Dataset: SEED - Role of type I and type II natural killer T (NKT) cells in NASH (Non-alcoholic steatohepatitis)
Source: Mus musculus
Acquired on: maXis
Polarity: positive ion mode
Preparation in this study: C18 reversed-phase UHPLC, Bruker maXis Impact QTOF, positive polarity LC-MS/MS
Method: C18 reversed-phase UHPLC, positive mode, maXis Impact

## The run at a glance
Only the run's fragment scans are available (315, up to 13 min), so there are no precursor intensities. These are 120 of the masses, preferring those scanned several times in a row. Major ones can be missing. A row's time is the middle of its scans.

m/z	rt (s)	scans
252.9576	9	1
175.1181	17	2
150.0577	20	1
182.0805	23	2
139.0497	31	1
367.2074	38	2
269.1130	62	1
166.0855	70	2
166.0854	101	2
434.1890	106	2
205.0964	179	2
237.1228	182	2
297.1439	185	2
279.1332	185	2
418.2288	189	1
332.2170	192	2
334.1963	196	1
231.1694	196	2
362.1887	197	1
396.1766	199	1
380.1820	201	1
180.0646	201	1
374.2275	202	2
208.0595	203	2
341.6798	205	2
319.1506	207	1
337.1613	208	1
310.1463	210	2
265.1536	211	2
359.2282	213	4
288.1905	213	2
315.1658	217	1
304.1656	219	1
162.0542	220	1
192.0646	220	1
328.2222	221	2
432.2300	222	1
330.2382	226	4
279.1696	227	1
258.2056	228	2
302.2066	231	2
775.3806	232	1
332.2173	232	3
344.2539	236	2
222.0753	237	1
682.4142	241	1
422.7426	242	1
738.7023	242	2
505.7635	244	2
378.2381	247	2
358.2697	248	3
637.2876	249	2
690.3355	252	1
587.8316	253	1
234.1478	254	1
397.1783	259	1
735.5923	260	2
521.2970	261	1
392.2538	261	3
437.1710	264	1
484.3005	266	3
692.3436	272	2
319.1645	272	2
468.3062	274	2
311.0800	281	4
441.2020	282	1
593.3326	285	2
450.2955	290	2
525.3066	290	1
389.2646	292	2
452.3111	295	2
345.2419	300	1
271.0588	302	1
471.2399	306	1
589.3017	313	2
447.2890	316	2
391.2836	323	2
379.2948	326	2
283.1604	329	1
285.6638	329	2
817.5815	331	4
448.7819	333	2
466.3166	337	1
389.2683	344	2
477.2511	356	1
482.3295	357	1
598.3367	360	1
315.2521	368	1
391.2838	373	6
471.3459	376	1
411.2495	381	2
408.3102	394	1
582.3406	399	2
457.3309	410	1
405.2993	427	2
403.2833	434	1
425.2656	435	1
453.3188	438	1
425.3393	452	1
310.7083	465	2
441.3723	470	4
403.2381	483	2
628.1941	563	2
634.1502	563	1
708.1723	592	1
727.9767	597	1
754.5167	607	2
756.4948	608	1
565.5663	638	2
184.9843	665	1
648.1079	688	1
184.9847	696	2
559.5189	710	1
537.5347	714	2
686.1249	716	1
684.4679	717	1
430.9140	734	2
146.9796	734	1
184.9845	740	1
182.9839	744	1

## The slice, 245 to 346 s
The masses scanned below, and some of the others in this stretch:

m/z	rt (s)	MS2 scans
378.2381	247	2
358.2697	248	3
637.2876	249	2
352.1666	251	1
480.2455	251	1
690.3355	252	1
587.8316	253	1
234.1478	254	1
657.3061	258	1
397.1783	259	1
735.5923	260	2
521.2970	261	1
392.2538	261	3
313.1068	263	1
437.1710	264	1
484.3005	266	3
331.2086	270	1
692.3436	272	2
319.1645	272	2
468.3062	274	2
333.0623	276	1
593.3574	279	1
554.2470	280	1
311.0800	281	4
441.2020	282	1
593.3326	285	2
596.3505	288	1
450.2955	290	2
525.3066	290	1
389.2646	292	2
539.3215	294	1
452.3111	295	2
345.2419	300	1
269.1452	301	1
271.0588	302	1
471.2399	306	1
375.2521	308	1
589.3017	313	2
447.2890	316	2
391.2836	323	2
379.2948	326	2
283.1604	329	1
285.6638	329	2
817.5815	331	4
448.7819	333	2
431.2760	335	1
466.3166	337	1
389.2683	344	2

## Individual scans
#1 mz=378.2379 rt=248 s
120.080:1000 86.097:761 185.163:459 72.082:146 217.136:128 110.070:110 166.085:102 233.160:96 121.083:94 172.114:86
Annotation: Ion C20H32N3O4+, likely [M+H]+ of C20H31N3O4; structure open. (p = 0.95). Class: Polypeptides.
Ranked candidates for C20H31N3O4 [M+H]+:
19% Val-Leu-Phe, CC(C)CC(NC(=O)C(N)C(C)C)C(=O)NC(Cc1ccccc1)C(=O)O
8% Val-Ile-Phe, CCC(C)C(NC(=O)C(N)C(C)C)C(=O)NC(Cc1ccccc1)C(=O)O
73% none of these
Fragment ions:
185.163 C10H21N2O+
166.085 C9H12NO2+
120.080 C8H10N+
110.070 C5H8N3+

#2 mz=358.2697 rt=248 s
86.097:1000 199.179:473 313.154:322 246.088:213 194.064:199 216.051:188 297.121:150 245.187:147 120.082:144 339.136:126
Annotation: Ion C18H36N3O4+, likely [M+H]+ of C18H35N3O4; structure open.

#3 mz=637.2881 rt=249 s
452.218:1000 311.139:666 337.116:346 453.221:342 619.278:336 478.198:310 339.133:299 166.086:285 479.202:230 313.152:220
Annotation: Ion C33H41N4O9+, likely [M+H]+ of C33H40N4O9; structure open. (p = 0.94).
Ranked candidates for C33H40N4O9 [M+H]+:
6% CC1=C(CCC(=O)O)C(=Cc2[nH]c(CC3NC(=O)C(C(O)CO)=C3C)c(C)c2CCC(=O)O)N=C1C=C1NC(=O)C(C)=C1CCO (in silico)
4% Cc1c(C=O)[nH]c(Cc2[nH]c3c(c2C)C(=O)C(C(=O)O)C3c2[nH]c(CC3NC(=O)C(CO)C3C)c(C)c2CCC(=O)O)c1CCO (in silico)
90% none of these
Fragment ions:
339.133 C19H19N2O4+
337.116 C19H17N2O4+
313.152 C18H21N2O3+
311.139 C18H19N2O3+
166.086 C9H12NO2+

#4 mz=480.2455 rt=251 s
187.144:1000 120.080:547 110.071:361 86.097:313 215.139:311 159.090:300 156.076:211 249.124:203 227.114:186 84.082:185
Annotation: Low-mass fragments fit 159.090 C10H11N2+, 120.080 C8H10N+, 86.097 C5H12N+. No formula scored well. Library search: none.

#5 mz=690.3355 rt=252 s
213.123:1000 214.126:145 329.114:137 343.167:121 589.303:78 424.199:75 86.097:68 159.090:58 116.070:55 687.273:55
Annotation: Low-mass fragments fit 116.070 C5H10NO2+, 86.097 C5H12N+. No formula scored well. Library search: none.

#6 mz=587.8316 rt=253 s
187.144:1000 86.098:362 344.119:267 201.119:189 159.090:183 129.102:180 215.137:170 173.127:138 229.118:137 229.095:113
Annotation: Low-mass fragments fit 159.090 C10H11N2+. No formula scored well. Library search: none.

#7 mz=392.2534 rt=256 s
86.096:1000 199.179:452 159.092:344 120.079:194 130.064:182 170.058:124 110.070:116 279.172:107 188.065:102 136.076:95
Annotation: Ion C21H34N3O4+, likely [M+H]+ of C21H33N3O4; structure open. (p = 0.86).
Ranked candidates for C21H33N3O4 [M+H]+:
8% Leu-Leu-Phe, CC(C)CC(N)C(=O)NC(CC(C)C)C(=O)NC(Cc1ccccc1)C(=O)O
4% Ile-Leu-Phe, CCC(C)C(N)C(=O)NC(CC(C)C)C(=O)NC(Cc1ccccc1)C(=O)O
3% Leu-Ile-Phe, CCC(C)C(NC(=O)C(N)CC(C)C)C(=O)NC(Cc1ccccc1)C(=O)O
85% none of these
Fragment ions:
199.179 C11H23N2O+
188.065 C6H10N3O4+
136.076 C8H10NO+
130.064 C9H8N+
110.070 C5H8N3+
86.096 C5H12N+

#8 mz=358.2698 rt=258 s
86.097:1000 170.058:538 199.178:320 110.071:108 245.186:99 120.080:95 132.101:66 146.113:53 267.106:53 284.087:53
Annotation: Ion C18H36N3O4+, likely [M+H]+ of C18H35N3O4; structure open. (p = 0.94).
Ranked candidates for C18H35N3O4 [M+H]+:
11% Leu-leu-leu, CC(C)CC(N)C(=O)NC(CC(C)C)C(=O)NC(CC(C)C)C(=O)O
89% none of these
Fragment ions:
245.186 C12H25N2O3+
199.178 C11H23N2O+
170.058 C11H8NO+
132.101 C6H14NO2+
120.080 C8H10N+
110.071 C5H8N3+
86.097 C5H12N+

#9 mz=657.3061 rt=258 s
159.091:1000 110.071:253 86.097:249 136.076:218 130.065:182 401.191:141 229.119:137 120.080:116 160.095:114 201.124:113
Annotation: Low-mass fragments fit 159.091 C10H11N2+, 136.076 C8H10NO+, 130.065 C9H8N+, 120.080 C8H10N+, 86.097 C5H12N+. No formula scored well. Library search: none.

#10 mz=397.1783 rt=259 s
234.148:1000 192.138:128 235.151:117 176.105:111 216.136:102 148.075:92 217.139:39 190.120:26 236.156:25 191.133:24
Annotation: Tentative composition C19H29N2O5S+. (p = 0.56).
Fragment ions:
234.148 C14H20NO2+
216.136 C14H18NO+
192.138 C12H18NO+
176.105 C11H14NO+
148.075 C9H10NO+

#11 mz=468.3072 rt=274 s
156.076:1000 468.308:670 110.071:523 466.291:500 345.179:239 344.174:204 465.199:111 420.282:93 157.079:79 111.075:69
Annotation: Ranked ion formulas (unconfirmed): C24H42N3O6+, score 0.14. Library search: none.

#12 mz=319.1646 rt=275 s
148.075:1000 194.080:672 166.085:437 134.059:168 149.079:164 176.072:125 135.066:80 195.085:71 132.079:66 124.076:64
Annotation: Ion C17H23N2O4+, likely [M+H]+ of C17H22N2O4; structure open. (p = 0.86).
Fragment ions:
194.080 C10H12NO3+
166.085 C9H12NO2+
148.075 C9H10NO+
134.059 C8H8NO+
132.079 C9H10N+
124.076 C7H10NO+

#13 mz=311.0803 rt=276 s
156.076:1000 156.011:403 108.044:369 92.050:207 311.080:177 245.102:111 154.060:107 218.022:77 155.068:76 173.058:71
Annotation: [M+H]+ of C12H14N4O4S, probably Sulfadimethoxine, COc1cc(NS(=O)(=O)c2ccc(N)cc2)nc(OC)n1. (p = 0.79). Class: Benzene and substituted derivatives.
Ranked candidates for C12H14N4O4S [M+H]+:
79% Sulfadimethoxine, COc1cc(NS(=O)(=O)c2ccc(N)cc2)nc(OC)n1
9% sulphamoprine, COc1cc(OC)nc(NS(=O)(=O)c2ccc(N)cc2)n1
5% Sulfadoxine, COc1ncnc(NS(=O)(=O)c2ccc(N)cc2)c1OC
7% none of these
Fragment ions:
311.080 C12H15N4O4S+ (precursor)
245.102 C12H13N4O2+ loss of H2O2S
218.022 C6H8N3O4S+ (*S(=O)(=O)Nc1cc(OC)nc(OC)n1)
156.076 C6H10N3O2+ (*Nc1cc(OC)nc(OC)n1)
156.011 C6H6NO2S+ (*S(=O)(=O)c1ccc(N)cc1)
154.060 C6H8N3O2+ (*Nc1cc(OC)nc(OC)n1)
108.044 C6H6NO+
92.050 C6H6N+ (*c1ccc(N)cc1)

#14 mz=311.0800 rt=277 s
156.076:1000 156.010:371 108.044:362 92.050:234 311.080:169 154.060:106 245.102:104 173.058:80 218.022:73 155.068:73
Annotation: [M+H]+ of C12H14N4O4S, probably Sulfadimethoxine, COc1cc(NS(=O)(=O)c2ccc(N)cc2)nc(OC)n1. (p = 0.79). Class: Benzene and substituted derivatives.
Ranked candidates for C12H14N4O4S [M+H]+:
79% Sulfadimethoxine, COc1cc(NS(=O)(=O)c2ccc(N)cc2)nc(OC)n1
9% sulphamoprine, COc1cc(OC)nc(NS(=O)(=O)c2ccc(N)cc2)n1
5% Sulfadoxine, COc1ncnc(NS(=O)(=O)c2ccc(N)cc2)c1OC
7% none of these
Fragment ions:
311.080 C12H15N4O4S+ (precursor)
245.102 C12H13N4O2+ loss of H2O2S
218.022 C6H8N3O4S+ (*S(=O)(=O)Nc1cc(OC)nc(OC)n1)
156.076 C6H10N3O2+ (*Nc1cc(OC)nc(OC)n1)
156.010 C6H6NO2S+ (*S(=O)(=O)c1ccc(N)cc1)
154.060 C6H8N3O2+ (*Nc1cc(OC)nc(OC)n1)
108.044 C6H6NO+
92.050 C6H6N+ (*c1ccc(N)cc1)

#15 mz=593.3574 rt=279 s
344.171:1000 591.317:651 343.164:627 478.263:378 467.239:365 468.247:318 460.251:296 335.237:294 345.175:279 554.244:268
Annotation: No formula scored well. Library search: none.

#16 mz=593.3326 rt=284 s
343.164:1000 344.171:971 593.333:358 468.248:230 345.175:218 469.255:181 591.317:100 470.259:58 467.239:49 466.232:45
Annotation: Ion C33H45N4O6+, likely [M+H]+ of C33H44N4O6; structure open. (p = 0.88). Class: Tetrapyrroles and derivatives.
Ranked candidates for C33H44N4O6 [M+H]+:
12% CCC1=C(C)C(=O)NC1CC1=NC(=Cc2[nH]c(CC3NC(=O)C(CC)C3C)c(C)c2CCC(=O)O)C(CCC(=O)O)=C1C (in silico)
4% CCC=C(C)C(Cc1[nH]c(C=C2N=C(CC3NC(=O)C(C)=C3CC)C(C)=C2CCC(=O)O)c(CCC(=O)O)c1C)NC=O
84% none of these
Fragment ions:
593.333 C33H45N4O6+ (precursor)
469.255 C28H37O6+
467.239 C28H35O6+
466.232 C26H32N3O5+
344.171 C19H24N2O4+•
343.164 C19H23N2O4+

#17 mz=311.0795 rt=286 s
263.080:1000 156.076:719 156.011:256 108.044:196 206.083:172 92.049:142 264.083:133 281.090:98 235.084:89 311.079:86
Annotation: Composition C12H15N4O4S+; not identified further. (p = 1.00). Class: Benzene and substituted derivatives.
Fragment ions:
311.079 C12H15N4O4S+ (precursor)
156.076 C6H10N3O2+
156.011 C6H6NO2S+
108.044 C6H6NO+
92.049 C6H6N+

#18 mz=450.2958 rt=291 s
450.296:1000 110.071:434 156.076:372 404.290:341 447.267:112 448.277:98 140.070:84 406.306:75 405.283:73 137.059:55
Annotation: Ion C24H40N3O5+, likely [M+H]+ of C24H39N3O5; structure open. (p = 0.79). Class: Carboxylic acids and derivatives.
Fragment ions:
450.296 C24H40N3O5+ (precursor)
406.306 C23H40N3O3+ loss of CO2
404.290 C23H38N3O3+ loss of CH2O2
156.076 C6H10N3O2+
140.070 C7H10NO2+
137.059 C8H9O2+
110.071 C5H8N3+

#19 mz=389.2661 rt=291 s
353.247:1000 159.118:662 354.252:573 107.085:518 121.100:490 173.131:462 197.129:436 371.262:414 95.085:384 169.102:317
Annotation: Tentative composition C24H37O4+. (p = 0.88). Class: Steroids and steroid derivatives.
Ranked candidates for C24H36O4 [M+H]+:
11% 3,12-Diketocholanic acid, CC(CCC(=O)O)C1CCC2C3CCC4CC(=O)CCC4(C)C3CC(=O)C12C
89% none of these
Fragment ions:
354.252 C24H34O2+•
353.247 C24H33O2+ loss of 2 H2O
173.131 C13H17+
121.100 C9H13+
107.085 C8H11+
95.085 C7H11+

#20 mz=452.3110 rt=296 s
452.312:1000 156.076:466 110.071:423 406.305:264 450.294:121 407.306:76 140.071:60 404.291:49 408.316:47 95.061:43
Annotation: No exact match. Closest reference: *NC(Cc1ncc[nH]1)C(=O)O with * = one 18:2 acyl chain ([M+H]+ 418.3064), shifted by +34.0055 (+H2O2). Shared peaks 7, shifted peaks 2. That gives C24H41N3O5 ([M+H]+). The formula is firmer than the structure.
Fragment ions:
452.312 C24H42N3O5+ (precursor)
406.305 C23H40N3O3+ loss of CH2O2
156.076 C6H10N3O2+
110.071 C5H8N3+
95.061 C5H7N2+

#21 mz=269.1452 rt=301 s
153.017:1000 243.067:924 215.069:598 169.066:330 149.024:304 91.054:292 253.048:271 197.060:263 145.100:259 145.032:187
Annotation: No formula scored well. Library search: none.

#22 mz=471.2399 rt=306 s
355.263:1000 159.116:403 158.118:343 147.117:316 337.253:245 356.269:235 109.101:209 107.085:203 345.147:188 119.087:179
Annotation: Tentative composition C24H39O7S+. (p = 0.74). Class: Steroids and steroid derivatives.
Fragment ions:
355.263 C21H39O2S+
337.253 C21H37OS+
159.116 C12H15+
147.117 C11H15+
109.101 C8H13+
107.085 C8H11+

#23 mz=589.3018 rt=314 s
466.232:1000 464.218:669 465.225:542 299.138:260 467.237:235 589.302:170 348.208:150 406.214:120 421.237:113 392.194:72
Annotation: Ion C33H41N4O6+, likely [M+H]+ of C33H40N4O6; structure open. (p = 0.86). Class: Tetrapyrroles and derivatives.
Ranked candidates for C33H40N4O6 [M+H]+:
13% CC=C1C(=CC2=NC(=Cc3[nH]c(CC4NC(=O)C(CC)=C4C)c(C)c3CCC(=O)O)C(CCC(=O)O)=C2C)NC(=O)C1C (in silico)
87% none of these
Fragment ions:
589.302 C33H41N4O6+ (precursor)
465.225 C28H33O6+
406.214 C29H28NO+
392.194 C23H26N3O3+
348.208 C24H28O2+•
299.138 C17H19N2O3+

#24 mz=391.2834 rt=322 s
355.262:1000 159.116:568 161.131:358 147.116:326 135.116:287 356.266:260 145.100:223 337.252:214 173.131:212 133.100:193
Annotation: Ion C24H39O4+, likely [M+H]+ of C24H38O4; structure open. (p = 0.81). Class: Steroids and steroid derivatives.
Ranked candidates:
16% CC(CCC(=O)O)C1CCC2C3CC(=O)C4CC(O)CCC4(C)C3CCC12C as [M+H]+
6% 3beta,7beta-Dihydroxychol-5-en-24-oic Acid, CC(CCC(=O)O)C1CCC2C3C(O)C=C4CC(O)CCC4(C)C3CCC12C as [M+H]+
4% Muricholic acid, CC(CCC(=O)O)C1CCC2C3C(O)C(O)C4CC(O)CCC4(C)C3CCC12C as [M+H-H2O]+
4% 12alpha-hydroxy-3-oxo-5beta-cholan-24-oate, CC(CCC(=O)O)C1CCC2C3CCC4CC(=O)CCC4(C)C3CC(O)C12C as [M+H]+
70% none of these
Fragment ions:
355.262 C24H35O2+ loss of 2 H2O
337.252 C24H33O+ loss of 3 H2O
173.131 C13H17+
161.131 C12H17+
159.116 C12H15+
147.116 C11H15+
145.100 C11H13+
135.116 C10H15+
133.100 C10H13+

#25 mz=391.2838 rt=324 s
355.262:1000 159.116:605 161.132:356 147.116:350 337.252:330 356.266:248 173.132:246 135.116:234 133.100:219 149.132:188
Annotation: Ion C24H39O4+, likely [M+H]+ of C24H38O4; structure open. (p = 0.81). Class: Steroids and steroid derivatives.
Ranked candidates:
16% CC(CCC(=O)O)C1CCC2C3CC(=O)C4CC(O)CCC4(C)C3CCC12C as [M+H]+
6% 3beta,7beta-Dihydroxychol-5-en-24-oic Acid, CC(CCC(=O)O)C1CCC2C3C(O)C=C4CC(O)CCC4(C)C3CCC12C as [M+H]+
4% Muricholic acid, CC(CCC(=O)O)C1CCC2C3C(O)C(O)C4CC(O)CCC4(C)C3CCC12C as [M+H-H2O]+
4% 12alpha-hydroxy-3-oxo-5beta-cholan-24-oate, CC(CCC(=O)O)C1CCC2C3CCC4CC(=O)CCC4(C)C3CC(O)C12C as [M+H]+
70% none of these
Fragment ions:
355.262 C24H35O2+ loss of 2 H2O
337.252 C24H33O+ loss of 3 H2O
173.132 C13H17+
161.132 C12H17+
159.116 C12H15+
149.132 C11H17+
147.116 C11H15+
135.116 C10H15+
133.100 C10H13+

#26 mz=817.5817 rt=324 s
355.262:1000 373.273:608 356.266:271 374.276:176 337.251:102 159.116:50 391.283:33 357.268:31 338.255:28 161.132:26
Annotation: Composition C48H81O10+; not identified further. (p = 1.00). Class: Steroids and steroid derivatives.
Fragment ions:
373.273 C24H37O3+
355.262 C24H35O2+
337.251 C24H33O+
159.116 C12H15+

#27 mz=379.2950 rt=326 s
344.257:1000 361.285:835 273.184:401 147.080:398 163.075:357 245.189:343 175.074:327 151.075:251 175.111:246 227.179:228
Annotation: Ion C22H39N2O3+, likely [M+H]+ of C22H38N2O3; structure open. (p = 0.77).
Fragment ions:
361.285 C22H37N2O2+ loss of H2O
344.257 C22H34NO2+ loss of H2O + NH3
245.189 C17H25O+
175.111 C12H15O+
175.074 C11H11O2+
163.075 C10H11O2+
151.075 C9H11O2+
147.080 C10H11O+

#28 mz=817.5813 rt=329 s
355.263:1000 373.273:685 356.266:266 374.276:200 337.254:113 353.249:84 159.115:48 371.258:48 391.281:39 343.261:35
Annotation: Composition C48H81O10+; not identified further. (p = 1.00). Class: Steroids and steroid derivatives.
Fragment ions:
373.273 C24H37O3+
371.258 C24H35O3+
355.263 C24H35O2+

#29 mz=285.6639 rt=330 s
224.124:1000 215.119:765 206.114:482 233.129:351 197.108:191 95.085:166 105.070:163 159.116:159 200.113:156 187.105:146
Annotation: No formula scored well. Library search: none.

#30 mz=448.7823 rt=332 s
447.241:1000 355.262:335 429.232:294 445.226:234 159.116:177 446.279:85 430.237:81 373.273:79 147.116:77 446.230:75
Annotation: Low-mass fragments fit 159.116 C12H15+, 147.116 C11H15+. No formula scored well. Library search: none.

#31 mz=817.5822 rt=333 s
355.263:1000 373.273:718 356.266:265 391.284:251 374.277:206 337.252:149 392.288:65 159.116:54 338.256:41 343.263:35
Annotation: Composition C48H81O10+; not identified further. (p = 1.00). Class: Steroids and steroid derivatives.
Fragment ions:
391.284 C24H39O4+
373.273 C24H37O3+
355.263 C24H35O2+
337.252 C24H33O+
159.116 C12H15+

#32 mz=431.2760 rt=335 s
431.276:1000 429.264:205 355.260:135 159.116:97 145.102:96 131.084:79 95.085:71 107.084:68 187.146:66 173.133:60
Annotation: Composition C24H40NaO5+; not identified further. (p = 0.98). Class: Steroids and steroid derivatives.
Fragment ions:
431.276 C24H40NaO5+ (precursor)
187.146 C14H19+
159.116 C12H15+
131.084 C10H11+
107.084 C8H11+
95.085 C7H11+

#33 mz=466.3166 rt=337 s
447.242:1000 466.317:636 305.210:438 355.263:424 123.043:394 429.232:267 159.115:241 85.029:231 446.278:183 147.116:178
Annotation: Low-mass fragments fit 147.116 C11H15+, 85.029 C4H5O2+. No formula scored well. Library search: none.

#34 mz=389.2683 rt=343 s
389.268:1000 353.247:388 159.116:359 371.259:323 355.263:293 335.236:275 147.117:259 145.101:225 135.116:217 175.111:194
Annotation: Composition C24H37O4+; not identified further. (p = 1.00). Class: Steroids and steroid derivatives.
Fragment ions:
389.268 C24H37O4+ (precursor)
371.259 C24H35O3+ loss of H2O
353.247 C24H33O2+ loss of 2 H2O
335.236 C24H31O+ loss of 3 H2O
175.111 C12H15O+
159.116 C12H15+
147.117 C11H15+
145.101 C11H13+
135.116 C10H15+

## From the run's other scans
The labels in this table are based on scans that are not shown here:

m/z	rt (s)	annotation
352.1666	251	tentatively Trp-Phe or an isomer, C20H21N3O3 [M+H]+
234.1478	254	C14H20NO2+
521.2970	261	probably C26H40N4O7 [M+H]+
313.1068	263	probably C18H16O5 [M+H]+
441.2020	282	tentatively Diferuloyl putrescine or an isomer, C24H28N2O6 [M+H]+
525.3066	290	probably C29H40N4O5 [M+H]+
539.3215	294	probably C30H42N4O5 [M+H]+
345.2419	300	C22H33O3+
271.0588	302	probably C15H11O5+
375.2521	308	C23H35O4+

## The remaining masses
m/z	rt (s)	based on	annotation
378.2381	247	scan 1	probably C20H31N3O4 [M+H]+
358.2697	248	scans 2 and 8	probably C18H35N3O4 [M+H]+
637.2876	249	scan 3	probably C33H40N4O9 [M+H]+
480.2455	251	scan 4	unknown
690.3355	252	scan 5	unknown
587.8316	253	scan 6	unknown
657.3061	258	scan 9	unknown
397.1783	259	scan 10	tentatively C19H29N2O5S+
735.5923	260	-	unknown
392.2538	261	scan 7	probably C21H33N3O4 [M+H]+
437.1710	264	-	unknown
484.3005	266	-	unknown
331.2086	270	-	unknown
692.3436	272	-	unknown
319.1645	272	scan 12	probably C17H22N2O4 [M+H]+
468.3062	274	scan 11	unknown
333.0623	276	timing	probably [M+Na]+ of the molecule that gives 311.0800 (likely Sulfadimethoxine), often an added standard
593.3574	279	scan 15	unknown
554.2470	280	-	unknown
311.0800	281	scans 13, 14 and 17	likely Sulfadimethoxine, C12H14N4O4S [M+H]+, often an added standard
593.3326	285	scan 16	probably C33H44N4O6 [M+H]+
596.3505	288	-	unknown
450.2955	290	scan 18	probably C24H39N3O5 [M+H]+
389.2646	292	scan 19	tentatively C24H37O4+
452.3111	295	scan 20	probably C24H41N3O5 [M+H]+
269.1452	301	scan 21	unknown
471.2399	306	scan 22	tentatively C24H39O7S+
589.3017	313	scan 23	probably C33H40N4O6 [M+H]+
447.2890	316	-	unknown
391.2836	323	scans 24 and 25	probably C24H38O4 [M+H]+
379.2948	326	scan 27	probably C22H38N2O3 [M+H]+
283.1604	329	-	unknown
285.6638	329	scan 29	unknown
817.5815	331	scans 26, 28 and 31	C48H81O10+
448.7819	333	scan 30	unknown
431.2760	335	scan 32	C24H40NaO5+
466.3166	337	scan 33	unknown
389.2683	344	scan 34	C24H37O4+

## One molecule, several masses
- At 281 s, 2 masses probably come from one molecule, likely Sulfadimethoxine (C12H14N4O4S), often an added standard: 311.0800 [M+H]+ and 333.0623 [M+Na]+.